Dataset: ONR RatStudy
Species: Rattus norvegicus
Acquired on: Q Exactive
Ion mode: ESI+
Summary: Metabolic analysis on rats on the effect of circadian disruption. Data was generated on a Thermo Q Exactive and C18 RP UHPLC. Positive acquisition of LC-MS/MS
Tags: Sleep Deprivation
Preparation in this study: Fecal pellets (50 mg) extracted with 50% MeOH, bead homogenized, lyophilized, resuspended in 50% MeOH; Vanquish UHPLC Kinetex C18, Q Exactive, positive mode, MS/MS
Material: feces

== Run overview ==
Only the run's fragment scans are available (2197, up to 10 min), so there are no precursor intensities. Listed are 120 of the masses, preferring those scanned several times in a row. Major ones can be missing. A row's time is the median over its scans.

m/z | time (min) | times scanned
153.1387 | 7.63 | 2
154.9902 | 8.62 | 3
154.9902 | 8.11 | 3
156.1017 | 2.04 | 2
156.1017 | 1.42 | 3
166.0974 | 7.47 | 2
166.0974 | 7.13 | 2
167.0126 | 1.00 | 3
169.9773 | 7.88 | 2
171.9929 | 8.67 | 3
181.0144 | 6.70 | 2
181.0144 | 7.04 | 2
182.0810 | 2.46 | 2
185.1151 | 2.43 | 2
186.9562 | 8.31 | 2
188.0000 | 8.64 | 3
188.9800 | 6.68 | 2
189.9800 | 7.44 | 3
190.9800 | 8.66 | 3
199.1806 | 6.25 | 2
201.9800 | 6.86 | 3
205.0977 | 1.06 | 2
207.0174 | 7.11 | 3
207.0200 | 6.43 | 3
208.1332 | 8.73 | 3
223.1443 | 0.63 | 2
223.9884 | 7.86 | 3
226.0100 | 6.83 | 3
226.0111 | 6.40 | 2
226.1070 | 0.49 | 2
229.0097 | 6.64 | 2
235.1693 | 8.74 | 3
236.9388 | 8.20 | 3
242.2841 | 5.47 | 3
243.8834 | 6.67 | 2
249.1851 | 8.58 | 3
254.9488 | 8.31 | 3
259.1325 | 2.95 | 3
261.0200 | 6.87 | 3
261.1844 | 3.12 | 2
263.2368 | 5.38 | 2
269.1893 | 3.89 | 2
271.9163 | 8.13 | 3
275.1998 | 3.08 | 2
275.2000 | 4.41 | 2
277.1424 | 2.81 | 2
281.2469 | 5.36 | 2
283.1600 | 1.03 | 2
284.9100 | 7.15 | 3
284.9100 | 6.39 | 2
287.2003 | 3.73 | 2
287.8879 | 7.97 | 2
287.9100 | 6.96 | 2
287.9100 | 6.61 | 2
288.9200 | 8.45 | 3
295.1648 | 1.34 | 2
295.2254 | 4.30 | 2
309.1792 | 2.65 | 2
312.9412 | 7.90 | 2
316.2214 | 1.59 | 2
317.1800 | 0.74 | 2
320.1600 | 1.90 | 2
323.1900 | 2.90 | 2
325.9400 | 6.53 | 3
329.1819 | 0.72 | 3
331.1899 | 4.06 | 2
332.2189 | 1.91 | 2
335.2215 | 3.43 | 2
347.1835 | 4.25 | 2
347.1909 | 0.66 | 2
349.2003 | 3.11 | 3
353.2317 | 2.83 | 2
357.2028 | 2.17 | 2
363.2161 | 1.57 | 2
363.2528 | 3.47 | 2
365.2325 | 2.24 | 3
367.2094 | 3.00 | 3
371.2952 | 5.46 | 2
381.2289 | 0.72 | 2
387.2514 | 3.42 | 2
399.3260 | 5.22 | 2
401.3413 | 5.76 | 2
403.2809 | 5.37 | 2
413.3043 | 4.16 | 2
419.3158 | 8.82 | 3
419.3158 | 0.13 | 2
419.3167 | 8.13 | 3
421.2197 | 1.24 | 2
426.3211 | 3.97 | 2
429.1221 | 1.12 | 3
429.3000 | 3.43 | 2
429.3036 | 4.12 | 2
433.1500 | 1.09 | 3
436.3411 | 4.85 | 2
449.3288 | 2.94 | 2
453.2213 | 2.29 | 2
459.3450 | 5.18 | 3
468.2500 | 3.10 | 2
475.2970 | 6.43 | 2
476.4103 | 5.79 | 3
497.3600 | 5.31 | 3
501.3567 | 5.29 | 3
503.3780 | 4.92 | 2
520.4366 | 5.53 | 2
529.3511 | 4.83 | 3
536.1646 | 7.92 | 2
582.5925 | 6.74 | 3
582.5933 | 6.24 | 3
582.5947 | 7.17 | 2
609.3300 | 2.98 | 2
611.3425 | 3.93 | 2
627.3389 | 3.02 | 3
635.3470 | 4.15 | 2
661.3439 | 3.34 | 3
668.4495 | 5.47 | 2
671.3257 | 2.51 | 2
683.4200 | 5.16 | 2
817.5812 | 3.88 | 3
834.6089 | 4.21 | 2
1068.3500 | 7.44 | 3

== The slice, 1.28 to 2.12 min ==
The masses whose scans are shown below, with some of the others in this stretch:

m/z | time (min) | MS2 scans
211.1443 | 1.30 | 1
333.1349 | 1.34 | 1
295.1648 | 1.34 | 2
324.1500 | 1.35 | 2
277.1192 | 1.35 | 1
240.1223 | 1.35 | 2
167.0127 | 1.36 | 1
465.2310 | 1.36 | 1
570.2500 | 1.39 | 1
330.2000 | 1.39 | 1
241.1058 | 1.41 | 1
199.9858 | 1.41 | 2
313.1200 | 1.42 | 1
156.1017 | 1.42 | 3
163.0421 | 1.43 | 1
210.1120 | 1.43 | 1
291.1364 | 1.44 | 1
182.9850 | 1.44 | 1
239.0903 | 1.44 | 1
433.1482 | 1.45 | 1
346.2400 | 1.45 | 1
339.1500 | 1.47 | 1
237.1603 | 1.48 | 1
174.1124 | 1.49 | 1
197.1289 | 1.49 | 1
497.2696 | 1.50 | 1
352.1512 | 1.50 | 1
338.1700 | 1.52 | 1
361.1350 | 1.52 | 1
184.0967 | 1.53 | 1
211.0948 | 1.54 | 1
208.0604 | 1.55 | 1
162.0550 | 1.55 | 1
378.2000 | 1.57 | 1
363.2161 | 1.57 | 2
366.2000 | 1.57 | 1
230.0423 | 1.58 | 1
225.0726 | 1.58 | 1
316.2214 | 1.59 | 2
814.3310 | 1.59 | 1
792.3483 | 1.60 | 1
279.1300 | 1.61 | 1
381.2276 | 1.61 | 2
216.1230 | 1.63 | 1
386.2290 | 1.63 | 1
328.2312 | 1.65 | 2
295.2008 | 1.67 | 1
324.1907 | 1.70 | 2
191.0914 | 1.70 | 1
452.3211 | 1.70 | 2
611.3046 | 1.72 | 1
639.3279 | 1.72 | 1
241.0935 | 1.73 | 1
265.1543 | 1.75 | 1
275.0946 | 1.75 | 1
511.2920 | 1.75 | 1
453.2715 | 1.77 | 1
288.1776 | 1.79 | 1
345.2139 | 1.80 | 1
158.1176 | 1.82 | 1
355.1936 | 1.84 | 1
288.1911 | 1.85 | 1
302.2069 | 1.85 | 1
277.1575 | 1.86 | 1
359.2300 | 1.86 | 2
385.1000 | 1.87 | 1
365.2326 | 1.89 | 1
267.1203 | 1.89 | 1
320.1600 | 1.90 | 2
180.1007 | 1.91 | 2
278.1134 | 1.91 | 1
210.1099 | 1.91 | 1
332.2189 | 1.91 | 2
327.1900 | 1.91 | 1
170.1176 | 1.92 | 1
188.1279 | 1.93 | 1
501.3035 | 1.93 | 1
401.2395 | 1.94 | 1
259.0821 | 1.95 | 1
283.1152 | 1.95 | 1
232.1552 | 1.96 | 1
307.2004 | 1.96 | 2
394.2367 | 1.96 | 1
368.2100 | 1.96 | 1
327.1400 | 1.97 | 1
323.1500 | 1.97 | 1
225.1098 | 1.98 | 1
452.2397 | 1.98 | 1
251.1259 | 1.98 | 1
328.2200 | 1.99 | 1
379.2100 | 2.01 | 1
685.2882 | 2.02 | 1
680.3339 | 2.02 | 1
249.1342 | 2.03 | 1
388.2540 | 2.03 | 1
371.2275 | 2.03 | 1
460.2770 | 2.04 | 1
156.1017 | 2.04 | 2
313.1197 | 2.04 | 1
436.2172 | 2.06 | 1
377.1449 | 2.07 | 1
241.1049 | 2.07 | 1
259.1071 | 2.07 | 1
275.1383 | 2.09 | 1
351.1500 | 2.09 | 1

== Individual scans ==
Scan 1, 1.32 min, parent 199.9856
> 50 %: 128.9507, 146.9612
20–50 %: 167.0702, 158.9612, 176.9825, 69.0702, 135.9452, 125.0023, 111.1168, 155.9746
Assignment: Reads as iron adduct ion (FeC3H9N2O3Na+). (p = 0.96)

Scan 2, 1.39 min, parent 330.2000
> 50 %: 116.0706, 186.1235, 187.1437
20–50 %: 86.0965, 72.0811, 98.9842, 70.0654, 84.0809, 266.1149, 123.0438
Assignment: Best ion formula, uncertain: C15H28N3O5+. A better scan would help confirm this. (p = 0.58).
Fragment ions: 70.0654 = C4H8N+; 72.0811 = C4H10N+; 84.0809 = C5H10N+; 86.0965 = C5H12N+; 116.0706 = C5H10NO2+; 123.0438 = C7H7O2+; 186.1235 = C8H16N3O2+ (C7H12O3 lost); 187.1437 = C9H19N2O2+ (C6H9NO3 lost)

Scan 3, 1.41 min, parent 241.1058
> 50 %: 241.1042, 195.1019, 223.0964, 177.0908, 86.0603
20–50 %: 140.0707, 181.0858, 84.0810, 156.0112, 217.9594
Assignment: Precursor loses H2O to 223.0964, C2H4O2 to 181.0858, CH2O2 + H2O to 177.0908. Low-mass fragments fit 86.0603 C4H8NO+, 84.0810 C5H10N+. Often a marker: 84.0810 (lysine or pipecolate immonium); isomers are possible. No confident formula. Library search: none.

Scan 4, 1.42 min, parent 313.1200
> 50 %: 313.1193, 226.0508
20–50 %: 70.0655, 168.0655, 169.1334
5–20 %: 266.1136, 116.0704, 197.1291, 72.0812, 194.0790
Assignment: Low-mass fragments fit 116.0704 C5H10NO2+, 72.0812 C4H10N+, 70.0655 C4H8N+. Often a marker: 70.0655 (proline immonium); isomers are possible. No confident formula. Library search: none.

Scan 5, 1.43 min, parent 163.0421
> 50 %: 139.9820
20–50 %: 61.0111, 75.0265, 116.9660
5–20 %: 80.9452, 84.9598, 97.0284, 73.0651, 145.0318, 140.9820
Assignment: Best ion formula, uncertain: C6H11O3S+. Much of the strong signal is not assigned to this ion.

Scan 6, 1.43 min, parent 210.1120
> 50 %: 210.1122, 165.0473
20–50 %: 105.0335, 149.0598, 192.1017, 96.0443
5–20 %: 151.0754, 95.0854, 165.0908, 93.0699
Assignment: Best ion formula, uncertain: C11H16NO3+. (p = 0.84).
Fragment ions: 93.0699 = C7H9+ (C4H7NO3 lost); 95.0854 = C7H11+ (C4H5NO3 lost); 105.0335 = C7H5O+ (C4H11NO2 lost); 149.0598 = C9H9O2+ (C2H7NO lost); 151.0754 = C9H11O2+ (C2H5NO lost); 165.0908 = C10H13O2+ (CH3NO lost); 192.1017 = C11H14NO2+ (H2O lost); 210.1122 = C11H16NO3+ precursor

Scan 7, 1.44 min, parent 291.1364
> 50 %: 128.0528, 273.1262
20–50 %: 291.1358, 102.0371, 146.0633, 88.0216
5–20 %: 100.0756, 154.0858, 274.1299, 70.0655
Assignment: Precursor loses H2O to 273.1262. Formula candidates: C12H23N2O4S+, score 0.80. The first would be C12H22N2O4S as [M+H]+. Under C12H23N2O4S+: fragments: 273.1262 C12H21N2O3S+, 154.0858 C8H12NO2+, 146.0633 C6H12NOS+, 128.0528 C6H10NS+, 102.0371 C4H8NS+, 100.0756 C5H10NO+, 88.0216 C3H6NS+, 70.0655 C4H8N+. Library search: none.

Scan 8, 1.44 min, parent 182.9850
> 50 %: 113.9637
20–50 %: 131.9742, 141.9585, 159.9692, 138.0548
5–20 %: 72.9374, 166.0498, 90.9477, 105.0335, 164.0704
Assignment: Reads as inorganic or metal-containing ion. (p = 0.80)

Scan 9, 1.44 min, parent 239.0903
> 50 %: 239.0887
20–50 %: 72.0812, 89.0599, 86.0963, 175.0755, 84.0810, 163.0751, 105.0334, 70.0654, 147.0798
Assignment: Precursor loses CH2O2 + H2O to 175.0755. Low-mass fragments fit 89.0599 C4H9O2+, 86.0963 C5H12N+, 84.0810 C5H10N+, 72.0812 C4H10N+, 70.0654 C4H8N+. Often a marker: 89.0599 (polyethylene glycol unit), 86.0963 (leucine or isoleucine immonium), 84.0810 (lysine or pipecolate immonium); isomers are possible. No confident formula. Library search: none.

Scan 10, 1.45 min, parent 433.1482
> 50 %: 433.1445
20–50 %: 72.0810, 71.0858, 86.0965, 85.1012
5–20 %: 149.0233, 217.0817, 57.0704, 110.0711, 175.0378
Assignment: Low-mass fragments fit 110.0711 C5H8N3+, 86.0965 C5H12N+, 85.1012 C6H13+, 72.0810 C4H10N+, 71.0858 C5H11+, 57.0704 C4H9+. Often a marker: 110.0711 (histidine immonium), 86.0965 (leucine or isoleucine immonium); isomers are possible. Formula candidates: C21H22N4NaO5+, score 0.08. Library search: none.

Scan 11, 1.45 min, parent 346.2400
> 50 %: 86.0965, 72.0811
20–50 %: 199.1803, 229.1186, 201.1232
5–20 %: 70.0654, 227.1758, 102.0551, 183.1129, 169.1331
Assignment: Low-mass fragments fit 102.0551 C4H8NO2+, 86.0965 C5H12N+, 72.0811 C4H10N+, 70.0654 C4H8N+. Often a marker: 86.0965 (leucine or isoleucine immonium), 70.0654 (proline immonium); isomers are possible. No confident formula. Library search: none.

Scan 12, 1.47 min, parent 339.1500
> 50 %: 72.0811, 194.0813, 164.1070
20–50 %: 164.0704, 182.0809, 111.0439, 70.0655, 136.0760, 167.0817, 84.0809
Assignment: Low-mass fragments fit 136.0760 C8H10NO+, 84.0809 C5H10N+, 72.0811 C4H10N+, 70.0655 C4H8N+. Often a marker: 136.0760 (tyrosine immonium), 84.0809 (lysine or pipecolate immonium), 70.0655 (proline immonium); isomers are possible. Formula candidates: C11H23N4O8+, score 0.12. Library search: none.

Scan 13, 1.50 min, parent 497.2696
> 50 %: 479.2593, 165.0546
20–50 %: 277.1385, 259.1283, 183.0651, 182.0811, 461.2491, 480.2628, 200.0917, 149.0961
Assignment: Precursor loses H2O to 479.2593, 2 H2O to 461.2491. No confident formula. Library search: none.

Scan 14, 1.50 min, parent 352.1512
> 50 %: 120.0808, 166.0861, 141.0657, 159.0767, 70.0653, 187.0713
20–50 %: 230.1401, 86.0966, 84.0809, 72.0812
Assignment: [M+H]+ of C16H21N3O6; a weak lead is Ala-Asp-Phe, CC(N)C(=O)NC(CC(=O)O)C(=O)NC(Cc1ccccc1)C(=O)O or something close to it. (p = 0.63).
Fragment ions: 70.0653 = C4H8N+; 72.0812 = C4H10N+; 84.0809 = C5H10N+; 86.0966 = C5H12N+; 120.0808 = C8H10N+; 141.0657 = C6H9N2O2+; 159.0767 = C6H11N2O3+ (C10H11NO3 lost); 166.0861 = C9H12NO2+ (C7H10N2O4 lost); 187.0713 = C7H11N2O4+ (C9H11NO2 lost); 230.1401 = C14H18N2O+•

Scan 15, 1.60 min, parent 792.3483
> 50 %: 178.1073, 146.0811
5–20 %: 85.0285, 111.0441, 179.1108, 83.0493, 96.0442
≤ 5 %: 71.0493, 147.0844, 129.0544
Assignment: Low-mass fragments fit 146.0811 C6H12NO3+, 85.0285 C4H5O2+, 83.0493 C5H7O+. No confident formula. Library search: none.

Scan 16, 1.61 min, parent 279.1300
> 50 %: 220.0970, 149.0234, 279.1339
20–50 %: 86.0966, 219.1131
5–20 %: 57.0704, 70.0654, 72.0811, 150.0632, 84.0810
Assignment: Low-mass fragments fit 86.0966 C5H12N+, 84.0810 C5H10N+, 72.0811 C4H10N+, 70.0654 C4H8N+, 57.0704 C4H9+. Often a marker: 86.0966 (leucine or isoleucine immonium); isomers are possible. No confident formula. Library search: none.

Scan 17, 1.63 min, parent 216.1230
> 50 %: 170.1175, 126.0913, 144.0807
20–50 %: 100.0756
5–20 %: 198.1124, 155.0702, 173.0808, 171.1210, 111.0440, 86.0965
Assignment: Ion C10H18NO4+, likely [M+H]+ of C10H17NO4; structure open. (p = 0.93).
Fragment ions: 86.0965 = C5H12N+ (C5H6O4 lost); 100.0756 = C5H10NO+ (C5H8O3 lost); 111.0440 = C6H7O2+ (C4H11NO2 lost); 126.0913 = C7H12NO+ (C3H6O3 lost); 144.0807 = C10H10N+; 155.0702 = C8H11O3+ (C2H7NO lost); 170.1175 = C9H16NO2+ (CH2O2 lost); 173.0808 = C8H13O4+ (C2H5N lost); 198.1124 = C10H16NO3+ (H2O lost)

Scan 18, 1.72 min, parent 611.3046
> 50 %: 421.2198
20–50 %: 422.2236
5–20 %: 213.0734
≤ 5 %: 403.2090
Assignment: [2M+Na]+ of C15H22N2O4; a weak lead is H-Tyr-Leu-OH, CC(C)CC(NC(=O)C(N)Cc1ccc(O)cc1)C(=O)O or something close to it. This ion alone may not settle the call. (p = 0.57)

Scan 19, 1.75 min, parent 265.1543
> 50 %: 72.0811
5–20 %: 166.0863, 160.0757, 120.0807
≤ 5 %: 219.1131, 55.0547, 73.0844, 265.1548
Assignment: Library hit: Valylphenylalanine; C14H20N2O3; [M+H]+; CC(C)C(N)C(=O)NC(Cc1ccccc1)C(=O)O.
Fragment ions: 55.0547 = C4H7+; 72.0811 = C4H10N+ valine immonium; 120.0807 = C8H10N+ phenylalanine immonium; 166.0863 = C9H12NO2+ (C5H9NO lost); 265.1548 = C14H21N2O3+ precursor

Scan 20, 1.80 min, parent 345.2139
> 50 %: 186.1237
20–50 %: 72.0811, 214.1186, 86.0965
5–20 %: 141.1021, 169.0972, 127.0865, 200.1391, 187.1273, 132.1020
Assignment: Ion C15H29N4O5+, likely [M+H]+ of C15H28N4O5; structure open. (p = 0.98).
Ranked candidates for C15H28N4O5 [M+H]+: 11% Asn-Val-Ile, CCC(C)C(NC(=O)C(NC(=O)C(N)CC(N)=O)C(C)C)C(=O)O; 5% Asn-Val-Leu, CC(C)CC(NC(=O)C(NC(=O)C(N)CC(N)=O)C(C)C)C(=O)O; 84% something else
Fragment ions: 72.0811 = C4H10N+; 86.0965 = C5H12N+; 127.0865 = C6H11N2O+; 132.1020 = C6H14NO2+; 141.1021 = C7H13N2O+; 169.0972 = C8H13N2O2+ (C7H16N2O3 lost); 186.1237 = C8H16N3O2+ (C7H13NO3 lost); 200.1391 = C9H18N3O2+ (C6H11NO3 lost); 214.1186 = C9H16N3O3+ (C6H13NO2 lost)

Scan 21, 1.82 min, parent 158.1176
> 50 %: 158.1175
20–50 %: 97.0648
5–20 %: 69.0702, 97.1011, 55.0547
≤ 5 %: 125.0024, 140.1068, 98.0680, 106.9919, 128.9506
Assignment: Composition C8H16NO2+; not identified further. (p = 1.00).
Fragment ions: 55.0547 = C4H7+ (C4H9NO2 lost); 69.0702 = C5H9+ (C3H7NO2 lost); 97.0648 = C6H9O+ (C2H7NO lost); 97.1011 = C7H13+ (CH3NO2 lost); 140.1068 = C8H14NO+ (H2O lost); 158.1175 = C8H16NO2+ precursor

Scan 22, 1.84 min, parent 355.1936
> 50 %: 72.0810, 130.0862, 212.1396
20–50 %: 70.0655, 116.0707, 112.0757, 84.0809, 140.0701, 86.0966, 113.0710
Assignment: Low-mass fragments fit 116.0707 C5H10NO2+, 113.0710 C5H9N2O+, 86.0966 C5H12N+, 84.0809 C5H10N+, 72.0810 C4H10N+, 70.0655 C4H8N+. Often a marker: 86.0966 (leucine or isoleucine immonium), 84.0809 (lysine or pipecolate immonium), 70.0655 (proline immonium); isomers are possible. No confident formula. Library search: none.

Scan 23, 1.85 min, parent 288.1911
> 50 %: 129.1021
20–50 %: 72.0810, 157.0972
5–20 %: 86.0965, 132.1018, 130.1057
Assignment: Ion C13H26N3O4+, likely [M+H]+ of C13H25N3O4; structure open. (p = 1.00). Class: Carboxylic acids and derivatives.
Ranked candidates for C13H25N3O4 [M+H]+: 32% Gly-Val-Leu, CC(C)CC(NC(=O)C(NC(=O)CN)C(C)C)C(=O)O; 7% Gly-Val-Ile, CCC(C)C(NC(=O)C(NC(=O)CN)C(C)C)C(=O)O; 61% something else
Fragment ions: 72.0810 = C4H10N+; 86.0965 = C5H12N+; 129.1021 = C6H13N2O+ (C7H13NO3 lost); 132.1018 = C6H14NO2+ (C7H12N2O2 lost); 157.0972 = C7H13N2O2+ (C6H13NO2 lost)

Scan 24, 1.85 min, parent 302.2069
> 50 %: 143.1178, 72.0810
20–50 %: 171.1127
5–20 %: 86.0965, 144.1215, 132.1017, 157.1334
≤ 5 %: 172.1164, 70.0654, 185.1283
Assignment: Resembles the [M+H]+ spectrum of H-Leu-Ile-OH (CCC(C)C(NC(=O)C(N)CC(C)C)C(=O)O, m/z 245.1860); the precursor differs by +C2H3NO. 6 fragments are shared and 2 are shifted. So [M+H]+ of C14H27N3O4. The scaffold is a hypothesis.
Fragment ions: 70.0654 = C4H8N+; 72.0810 = C4H10N+; 86.0965 = C5H12N+; 132.1017 = C6H14NO2+ (C8H14N2O2 lost); 143.1178 = C7H15N2O+ (C7H13NO3 lost)

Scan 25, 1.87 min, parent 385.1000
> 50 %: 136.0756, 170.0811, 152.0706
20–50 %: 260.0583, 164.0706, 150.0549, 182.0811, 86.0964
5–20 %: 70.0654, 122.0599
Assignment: Low-mass fragments fit 86.0964 C5H12N+, 70.0654 C4H8N+. Often a marker: 86.0964 (leucine or isoleucine immonium), 70.0654 (proline immonium); isomers are possible. Formula candidates: C15H21N4O4S2+, score 0.09. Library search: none.

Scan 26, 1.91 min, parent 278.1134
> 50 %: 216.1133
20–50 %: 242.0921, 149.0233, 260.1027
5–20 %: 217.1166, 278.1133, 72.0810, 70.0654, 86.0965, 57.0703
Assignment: Ion C13H16N3O4+, likely [M+H]+ of C13H15N3O4; structure open. (p = 0.86).
Fragment ions: 57.0703 = C4H9+; 70.0654 = C4H8N+; 72.0810 = C4H10N+; 86.0965 = C5H12N+ (C8H4N2O4 lost); 149.0233 = C8H5O3+ (C5H11N3O lost); 216.1133 = C12H14N3O+ (CH2O3 lost); 242.0921 = C13H12N3O2+ (2 H2O lost); 260.1027 = C13H14N3O3+ (H2O lost); 278.1133 = C13H16N3O4+ precursor

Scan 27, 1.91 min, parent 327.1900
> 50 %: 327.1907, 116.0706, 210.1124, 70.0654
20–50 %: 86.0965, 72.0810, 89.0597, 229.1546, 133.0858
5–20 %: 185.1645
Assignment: Formula candidates: C16H27N2O5+, score 0.81. The first would be C16H26N2O5 as [M+H]+. Under C16H27N2O5+: assigned product ions: 229.1546 C11H21N2O3+, 210.1124 C11H16NO3+, 185.1645 C10H21N2O+, 116.0706 C5H10NO2+, 89.0597 C4H9O2+, 86.0965 C5H12N+, 72.0810 C4H10N+, 70.0654 C4H8N+. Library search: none.

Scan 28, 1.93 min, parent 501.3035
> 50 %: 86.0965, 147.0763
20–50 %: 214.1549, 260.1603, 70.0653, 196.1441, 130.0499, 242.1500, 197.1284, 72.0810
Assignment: Ion C22H41N6O7+, likely [M+H]+ of C22H40N6O7; structure open. (p = 0.96). Class: Polypeptides.
Ranked candidates for C22H40N6O7 [M+H]+: 11% CC(C)CC(NC(=O)C(N)CCC(N)=O)C(=O)NC(CC(C)C)C(=O)NC(CCC(N)=O)C(=O)O (in silico); 4% CCC(C)C(NC(=O)C(N)CCC(N)=O)C(=O)NC(CC(C)C)C(=O)NC(CCC(N)=O)C(=O)O (in silico); 85% something else
Fragment ions: 70.0653 = C4H8N+; 72.0810 = C4H10N+; 86.0965 = C5H12N+; 130.0499 = C5H8NO3+; 147.0763 = C5H11N2O3+; 196.1441 = C10H18N3O+; 197.1284 = C10H17N2O2+; 214.1549 = C10H20N3O2+; 242.1500 = C11H20N3O3+; 260.1603 = C11H22N3O4+

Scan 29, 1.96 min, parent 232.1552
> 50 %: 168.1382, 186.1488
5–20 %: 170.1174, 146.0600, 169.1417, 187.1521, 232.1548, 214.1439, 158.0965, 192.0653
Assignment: Composition C11H22NO4+; not identified further. (p = 1.00). Class: Carboxylic acids and derivatives.
Fragment ions: 168.1382 = C10H18NO+ (CH2O2 + H2O lost); 170.1174 = C9H16NO2+ (C2H6O2 lost); 186.1488 = C10H20NO2+ (CH2O2 lost); 214.1439 = C11H20NO3+ (H2O lost); 232.1548 = C11H22NO4+ precursor

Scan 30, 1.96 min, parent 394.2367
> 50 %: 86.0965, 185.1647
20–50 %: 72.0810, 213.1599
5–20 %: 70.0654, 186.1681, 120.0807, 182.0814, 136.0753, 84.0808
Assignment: Low-mass fragments fit 120.0807 C8H10N+, 86.0965 C5H12N+, 84.0808 C5H10N+, 72.0810 C4H10N+, 70.0654 C4H8N+. Often a marker: 86.0965 (leucine or isoleucine immonium), 70.0654 (proline immonium); isomers are possible. Formula candidates: C17H36N3O5S+, score 0.19. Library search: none.

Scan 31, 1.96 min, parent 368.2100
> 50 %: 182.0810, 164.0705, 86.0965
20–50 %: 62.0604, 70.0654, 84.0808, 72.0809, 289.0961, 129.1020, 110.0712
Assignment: Low-mass fragments fit 86.0965 C5H12N+, 84.0808 C5H10N+, 72.0809 C4H10N+, 70.0654 C4H8N+, 62.0604 C2H8NO+. Often a marker: 86.0965 (leucine or isoleucine immonium), 84.0808 (lysine or pipecolate immonium), 70.0654 (proline immonium); isomers are possible. Formula candidates: C19H31ClN3O2+, score 0.12. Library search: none.

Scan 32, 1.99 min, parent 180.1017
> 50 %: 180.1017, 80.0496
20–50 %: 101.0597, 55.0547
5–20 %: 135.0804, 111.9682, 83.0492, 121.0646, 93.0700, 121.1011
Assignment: Composition C10H14NO2+; not identified further. (p = 0.99).
Ranked candidates for C10H14NO2 [M]+: 16% carboxybutylpyridinium, O=C(O)CCCC[n+]1ccccc1; 84% something else
Fragment ions: 55.0547 = C4H7+ (C6H7NO2 lost); 80.0496 = C5H6N+ (C5H8O2 lost); 83.0492 = C5H7O+ (C5H7NO lost); 93.0700 = C7H9+ (C3H5NO2 lost); 101.0597 = C5H9O2+ (C5H5N lost); 121.0646 = C8H9O+ (C2H5NO lost); 135.0804 = C9H11O+ (CH3NO lost); 180.1017 = C10H14NO2+ precursor

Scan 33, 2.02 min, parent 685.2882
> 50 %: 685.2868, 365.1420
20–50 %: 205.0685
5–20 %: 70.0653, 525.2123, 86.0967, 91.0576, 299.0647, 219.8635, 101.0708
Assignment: Low-mass fragments fit 101.0708 C4H9N2O+, 86.0967 C5H12N+, 70.0653 C4H8N+. Often a marker: 86.0967 (leucine or isoleucine immonium), 70.0653 (proline immonium); isomers are possible. No confident formula. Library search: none.

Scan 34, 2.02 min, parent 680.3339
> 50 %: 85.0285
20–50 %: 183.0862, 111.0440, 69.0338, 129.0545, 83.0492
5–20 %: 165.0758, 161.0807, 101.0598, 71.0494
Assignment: Low-mass fragments fit 85.0285 C4H5O2+, 71.0494 C4H7O+, 69.0338 C4H5O+. Formula candidates: C27H54NO18+, score 0.30. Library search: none.

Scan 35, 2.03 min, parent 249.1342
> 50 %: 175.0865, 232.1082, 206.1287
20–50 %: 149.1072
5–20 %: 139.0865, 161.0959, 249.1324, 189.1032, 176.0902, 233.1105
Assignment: Best ion formula, uncertain: C12H17N4O2+. (p = 0.67).
Fragment ions: 139.0865 = C7H11N2O+ (C5H6N2O lost); 149.1072 = C9H13N2+ (C3H4N2O2 lost); 175.0865 = C10H11N2O+ (C2H6N2O lost); 189.1032 = C11H13N2O+ (CH4N2O lost); 206.1287 = C11H16N3O+ (HNCO lost); 232.1082 = C12H14N3O2+ (NH3 lost); 249.1324 = C12H17N4O2+ precursor

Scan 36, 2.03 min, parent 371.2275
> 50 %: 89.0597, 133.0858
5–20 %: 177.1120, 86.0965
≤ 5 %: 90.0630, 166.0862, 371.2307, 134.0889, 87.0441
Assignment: Octaethylene glycol, OCCOCCOCCOCCOCCOCCOCCOCCO; C16H34O9, [M+H]+. No standard was run. (p = 0.91). Class: Organooxygen compounds.
Ranked candidates for C16H34O9 [M+H]+: 91% Octaethylene glycol, OCCOCCOCCOCCOCCOCCOCCOCCO; 9% something else
Fragment ions: 89.0597 = C4H9O2+; 177.1120 = C8H17O4+ (C8H18O5 lost); 371.2307 = C16H35O9+ precursor

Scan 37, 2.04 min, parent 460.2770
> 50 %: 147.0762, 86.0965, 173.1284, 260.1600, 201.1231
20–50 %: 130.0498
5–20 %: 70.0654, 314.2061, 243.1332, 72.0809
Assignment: Ion C20H38N5O7+, likely [M+H]+ of C20H37N5O7; structure open. (p = 0.98).
Fragment ions: 70.0654 = C4H8N+; 72.0809 = C4H10N+; 86.0965 = C5H12N+; 130.0498 = C5H8NO3+; 147.0762 = C5H11N2O3+; 173.1284 = C8H17N2O2+; 201.1231 = C9H17N2O3+; 243.1332 = C11H19N2O4+; 260.1600 = C11H22N3O4+; 314.2061 = C15H28N3O4+ (C5H10N2O3 lost)

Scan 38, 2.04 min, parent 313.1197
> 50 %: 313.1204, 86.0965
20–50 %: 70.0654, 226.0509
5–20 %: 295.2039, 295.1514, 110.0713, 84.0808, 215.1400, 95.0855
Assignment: Low-mass fragments fit 95.0855 C7H11+, 86.0965 C5H12N+, 84.0808 C5H10N+, 70.0654 C4H8N+. Often a marker: 86.0965 (leucine or isoleucine immonium), 70.0654 (proline immonium); isomers are possible. No confident formula. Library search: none.

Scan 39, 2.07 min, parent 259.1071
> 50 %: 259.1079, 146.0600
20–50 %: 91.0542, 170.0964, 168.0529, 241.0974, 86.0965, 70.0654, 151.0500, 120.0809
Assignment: Ion C14H15N2O3+, likely [M+H]+ of C14H14N2O3; structure open. (p = 0.78).
Fragment ions: 70.0654 = C4H8N+ (C10H7NO3 lost); 91.0542 = C7H7+ (C7H8N2O3 lost); 120.0809 = C8H10N+ (C6H5NO3 lost); 146.0600 = C9H8NO+ (C5H7NO2 lost); 151.0500 = C7H7N2O2+ (C7H8O lost); 168.0529 = C7H8N2O3+•; 170.0964 = C12H12N+ (C2H3NO3 lost); 241.0974 = C14H13N2O2+ (H2O lost); 259.1079 = C14H15N2O3+ precursor

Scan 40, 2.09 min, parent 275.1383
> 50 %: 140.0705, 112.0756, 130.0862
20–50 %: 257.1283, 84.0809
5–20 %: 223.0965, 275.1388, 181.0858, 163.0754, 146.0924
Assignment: Best formula C15H18N2O3 as [M+H]+; not identified further.
Fragment ions: 84.0809 = C5H10N+ (C10H9NO3 lost); 112.0756 = C6H10NO+ (C9H9NO2 lost); 130.0862 = C6H12NO2+ (C9H7NO lost); 140.0705 = C7H10NO2+ (C8H9NO lost); 163.0754 = C10H11O2+ (C5H8N2O lost); 181.0858 = C10H13O3+ (C5H6N2 lost); 257.1283 = C15H17N2O2+ (H2O lost); 275.1388 = C15H19N2O3+ precursor

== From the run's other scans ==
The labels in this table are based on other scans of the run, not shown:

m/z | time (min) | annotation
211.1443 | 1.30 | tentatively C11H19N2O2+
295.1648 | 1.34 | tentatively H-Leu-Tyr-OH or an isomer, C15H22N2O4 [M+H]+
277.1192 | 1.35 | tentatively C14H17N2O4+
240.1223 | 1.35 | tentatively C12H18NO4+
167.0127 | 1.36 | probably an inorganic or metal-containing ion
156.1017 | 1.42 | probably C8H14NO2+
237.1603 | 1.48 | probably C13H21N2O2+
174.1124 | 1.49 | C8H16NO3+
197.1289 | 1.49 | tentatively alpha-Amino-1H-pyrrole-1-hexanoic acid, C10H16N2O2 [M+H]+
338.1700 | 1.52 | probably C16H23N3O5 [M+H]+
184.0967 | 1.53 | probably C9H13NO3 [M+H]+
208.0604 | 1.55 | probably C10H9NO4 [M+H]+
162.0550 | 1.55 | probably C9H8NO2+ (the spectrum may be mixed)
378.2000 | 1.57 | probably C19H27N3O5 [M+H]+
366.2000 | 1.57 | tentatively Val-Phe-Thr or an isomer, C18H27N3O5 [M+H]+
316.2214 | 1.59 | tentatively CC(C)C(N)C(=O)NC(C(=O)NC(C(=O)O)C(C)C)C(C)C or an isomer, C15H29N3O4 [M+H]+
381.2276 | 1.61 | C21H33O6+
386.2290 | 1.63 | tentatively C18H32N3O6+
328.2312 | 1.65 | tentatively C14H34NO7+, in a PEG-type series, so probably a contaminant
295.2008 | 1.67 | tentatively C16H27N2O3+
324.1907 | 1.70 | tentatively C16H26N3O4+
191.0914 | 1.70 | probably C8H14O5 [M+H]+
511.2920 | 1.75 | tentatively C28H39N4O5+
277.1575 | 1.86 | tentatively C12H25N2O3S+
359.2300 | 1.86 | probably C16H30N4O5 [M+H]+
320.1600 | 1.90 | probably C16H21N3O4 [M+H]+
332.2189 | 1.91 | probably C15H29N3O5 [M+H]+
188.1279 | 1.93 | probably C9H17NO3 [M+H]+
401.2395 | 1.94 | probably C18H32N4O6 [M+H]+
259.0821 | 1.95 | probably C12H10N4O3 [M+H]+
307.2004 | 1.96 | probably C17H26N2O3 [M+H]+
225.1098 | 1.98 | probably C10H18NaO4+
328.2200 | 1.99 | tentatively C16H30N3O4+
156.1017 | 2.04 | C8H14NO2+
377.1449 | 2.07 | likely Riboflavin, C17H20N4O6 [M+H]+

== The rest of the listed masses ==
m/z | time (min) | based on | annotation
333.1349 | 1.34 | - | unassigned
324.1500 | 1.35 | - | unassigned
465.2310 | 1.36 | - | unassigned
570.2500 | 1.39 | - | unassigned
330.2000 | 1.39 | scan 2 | tentatively C15H28N3O5+
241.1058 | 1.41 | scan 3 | unassigned
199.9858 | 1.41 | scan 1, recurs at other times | probably an iron adduct ion (perhaps background, or a peak's tail)
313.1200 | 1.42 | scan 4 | unassigned
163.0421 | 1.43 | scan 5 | tentatively C6H11O3S+ (the spectrum may be mixed)
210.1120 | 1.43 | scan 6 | tentatively C11H16NO3+
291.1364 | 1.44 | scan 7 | unassigned
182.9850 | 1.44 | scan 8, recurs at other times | probably an inorganic or metal-containing ion (perhaps background, or a peak's tail)
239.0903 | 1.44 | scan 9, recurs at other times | unassigned (perhaps background, or a peak's tail)
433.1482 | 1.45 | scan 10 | unassigned
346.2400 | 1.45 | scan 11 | unassigned
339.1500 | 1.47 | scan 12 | unassigned
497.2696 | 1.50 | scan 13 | unassigned
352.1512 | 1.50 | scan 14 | tentatively Ala-Asp-Phe or an isomer, C16H21N3O6 [M+H]+
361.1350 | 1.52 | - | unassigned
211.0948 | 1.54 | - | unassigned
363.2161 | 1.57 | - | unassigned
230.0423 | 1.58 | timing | probably [M+Na]+ of the molecule that gives 208.0604 (C10H9NO4)
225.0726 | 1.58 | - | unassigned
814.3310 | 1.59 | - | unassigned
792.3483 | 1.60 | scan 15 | unassigned
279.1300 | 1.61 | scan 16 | unassigned
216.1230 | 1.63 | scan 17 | probably C10H17NO4 [M+H]+
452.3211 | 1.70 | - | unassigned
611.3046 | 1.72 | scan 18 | tentatively H-Tyr-Leu-OH or an isomer, C15H22N2O4 [2M+Na]+
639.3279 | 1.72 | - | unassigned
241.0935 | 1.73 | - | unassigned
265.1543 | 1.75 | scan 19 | putatively Valylphenylalanine, C14H20N2O3 [M+H]+
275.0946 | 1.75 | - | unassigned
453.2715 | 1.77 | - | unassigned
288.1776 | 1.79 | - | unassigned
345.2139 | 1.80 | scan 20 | probably C15H28N4O5 [M+H]+
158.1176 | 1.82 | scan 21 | C8H16NO2+
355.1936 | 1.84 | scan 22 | unassigned
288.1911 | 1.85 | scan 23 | probably C13H25N3O4 [M+H]+
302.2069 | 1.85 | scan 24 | probably C14H27N3O4 [M+H]+
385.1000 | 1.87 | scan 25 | unassigned
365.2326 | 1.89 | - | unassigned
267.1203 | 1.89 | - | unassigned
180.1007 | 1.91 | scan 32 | C10H14NO2+
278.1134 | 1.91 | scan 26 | probably C13H15N3O4 [M+H]+
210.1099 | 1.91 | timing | probably [M+Na]+ of the molecule that gives 188.1279 (C9H17NO3)
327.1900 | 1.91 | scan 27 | unassigned
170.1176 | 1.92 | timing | probably [M+H-H2O]+ of the molecule that gives 188.1279 (C9H17NO3)
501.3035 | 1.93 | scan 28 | probably C22H40N6O7 [M+H]+
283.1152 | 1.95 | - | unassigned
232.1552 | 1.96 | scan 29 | C11H22NO4+
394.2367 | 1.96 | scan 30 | unassigned
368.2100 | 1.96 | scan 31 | unassigned
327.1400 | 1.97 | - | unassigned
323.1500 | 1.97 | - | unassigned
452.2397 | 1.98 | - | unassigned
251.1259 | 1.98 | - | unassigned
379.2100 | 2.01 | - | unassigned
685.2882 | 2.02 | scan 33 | unassigned
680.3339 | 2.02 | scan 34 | unassigned
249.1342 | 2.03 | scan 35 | tentatively C12H17N4O2+
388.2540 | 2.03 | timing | probably [M+NH4]+ of the molecule that gives 371.2275 (Octaethylene glycol), usually a lab contaminant
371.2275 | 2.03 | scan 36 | Octaethylene glycol, C16H34O9 [M+H]+, usually a lab contaminant
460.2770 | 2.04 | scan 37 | probably C20H37N5O7 [M+H]+
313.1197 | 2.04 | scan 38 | unassigned
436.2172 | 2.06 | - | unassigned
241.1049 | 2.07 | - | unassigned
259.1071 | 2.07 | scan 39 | probably C14H14N2O3 [M+H]+
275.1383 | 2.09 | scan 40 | probably C15H18N2O3 [M+H]+
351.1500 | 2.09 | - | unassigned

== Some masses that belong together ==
- At 1.55 min, 2 masses probably come from one molecule, C10H9NO4: 208.0604 [M+H]+ and 230.0423 [M+Na]+.
- At 1.93 min, 3 masses probably come from one molecule, C9H17NO3: 188.1279 [M+H]+, 210.1099 [M+Na]+ and 170.1176 [M+H-H2O]+.
- At 2.03 min, 2 masses probably come from one molecule, Octaethylene glycol (C16H34O9), usually a lab contaminant: 371.2275 [M+H]+ and 388.2540 [M+NH4]+.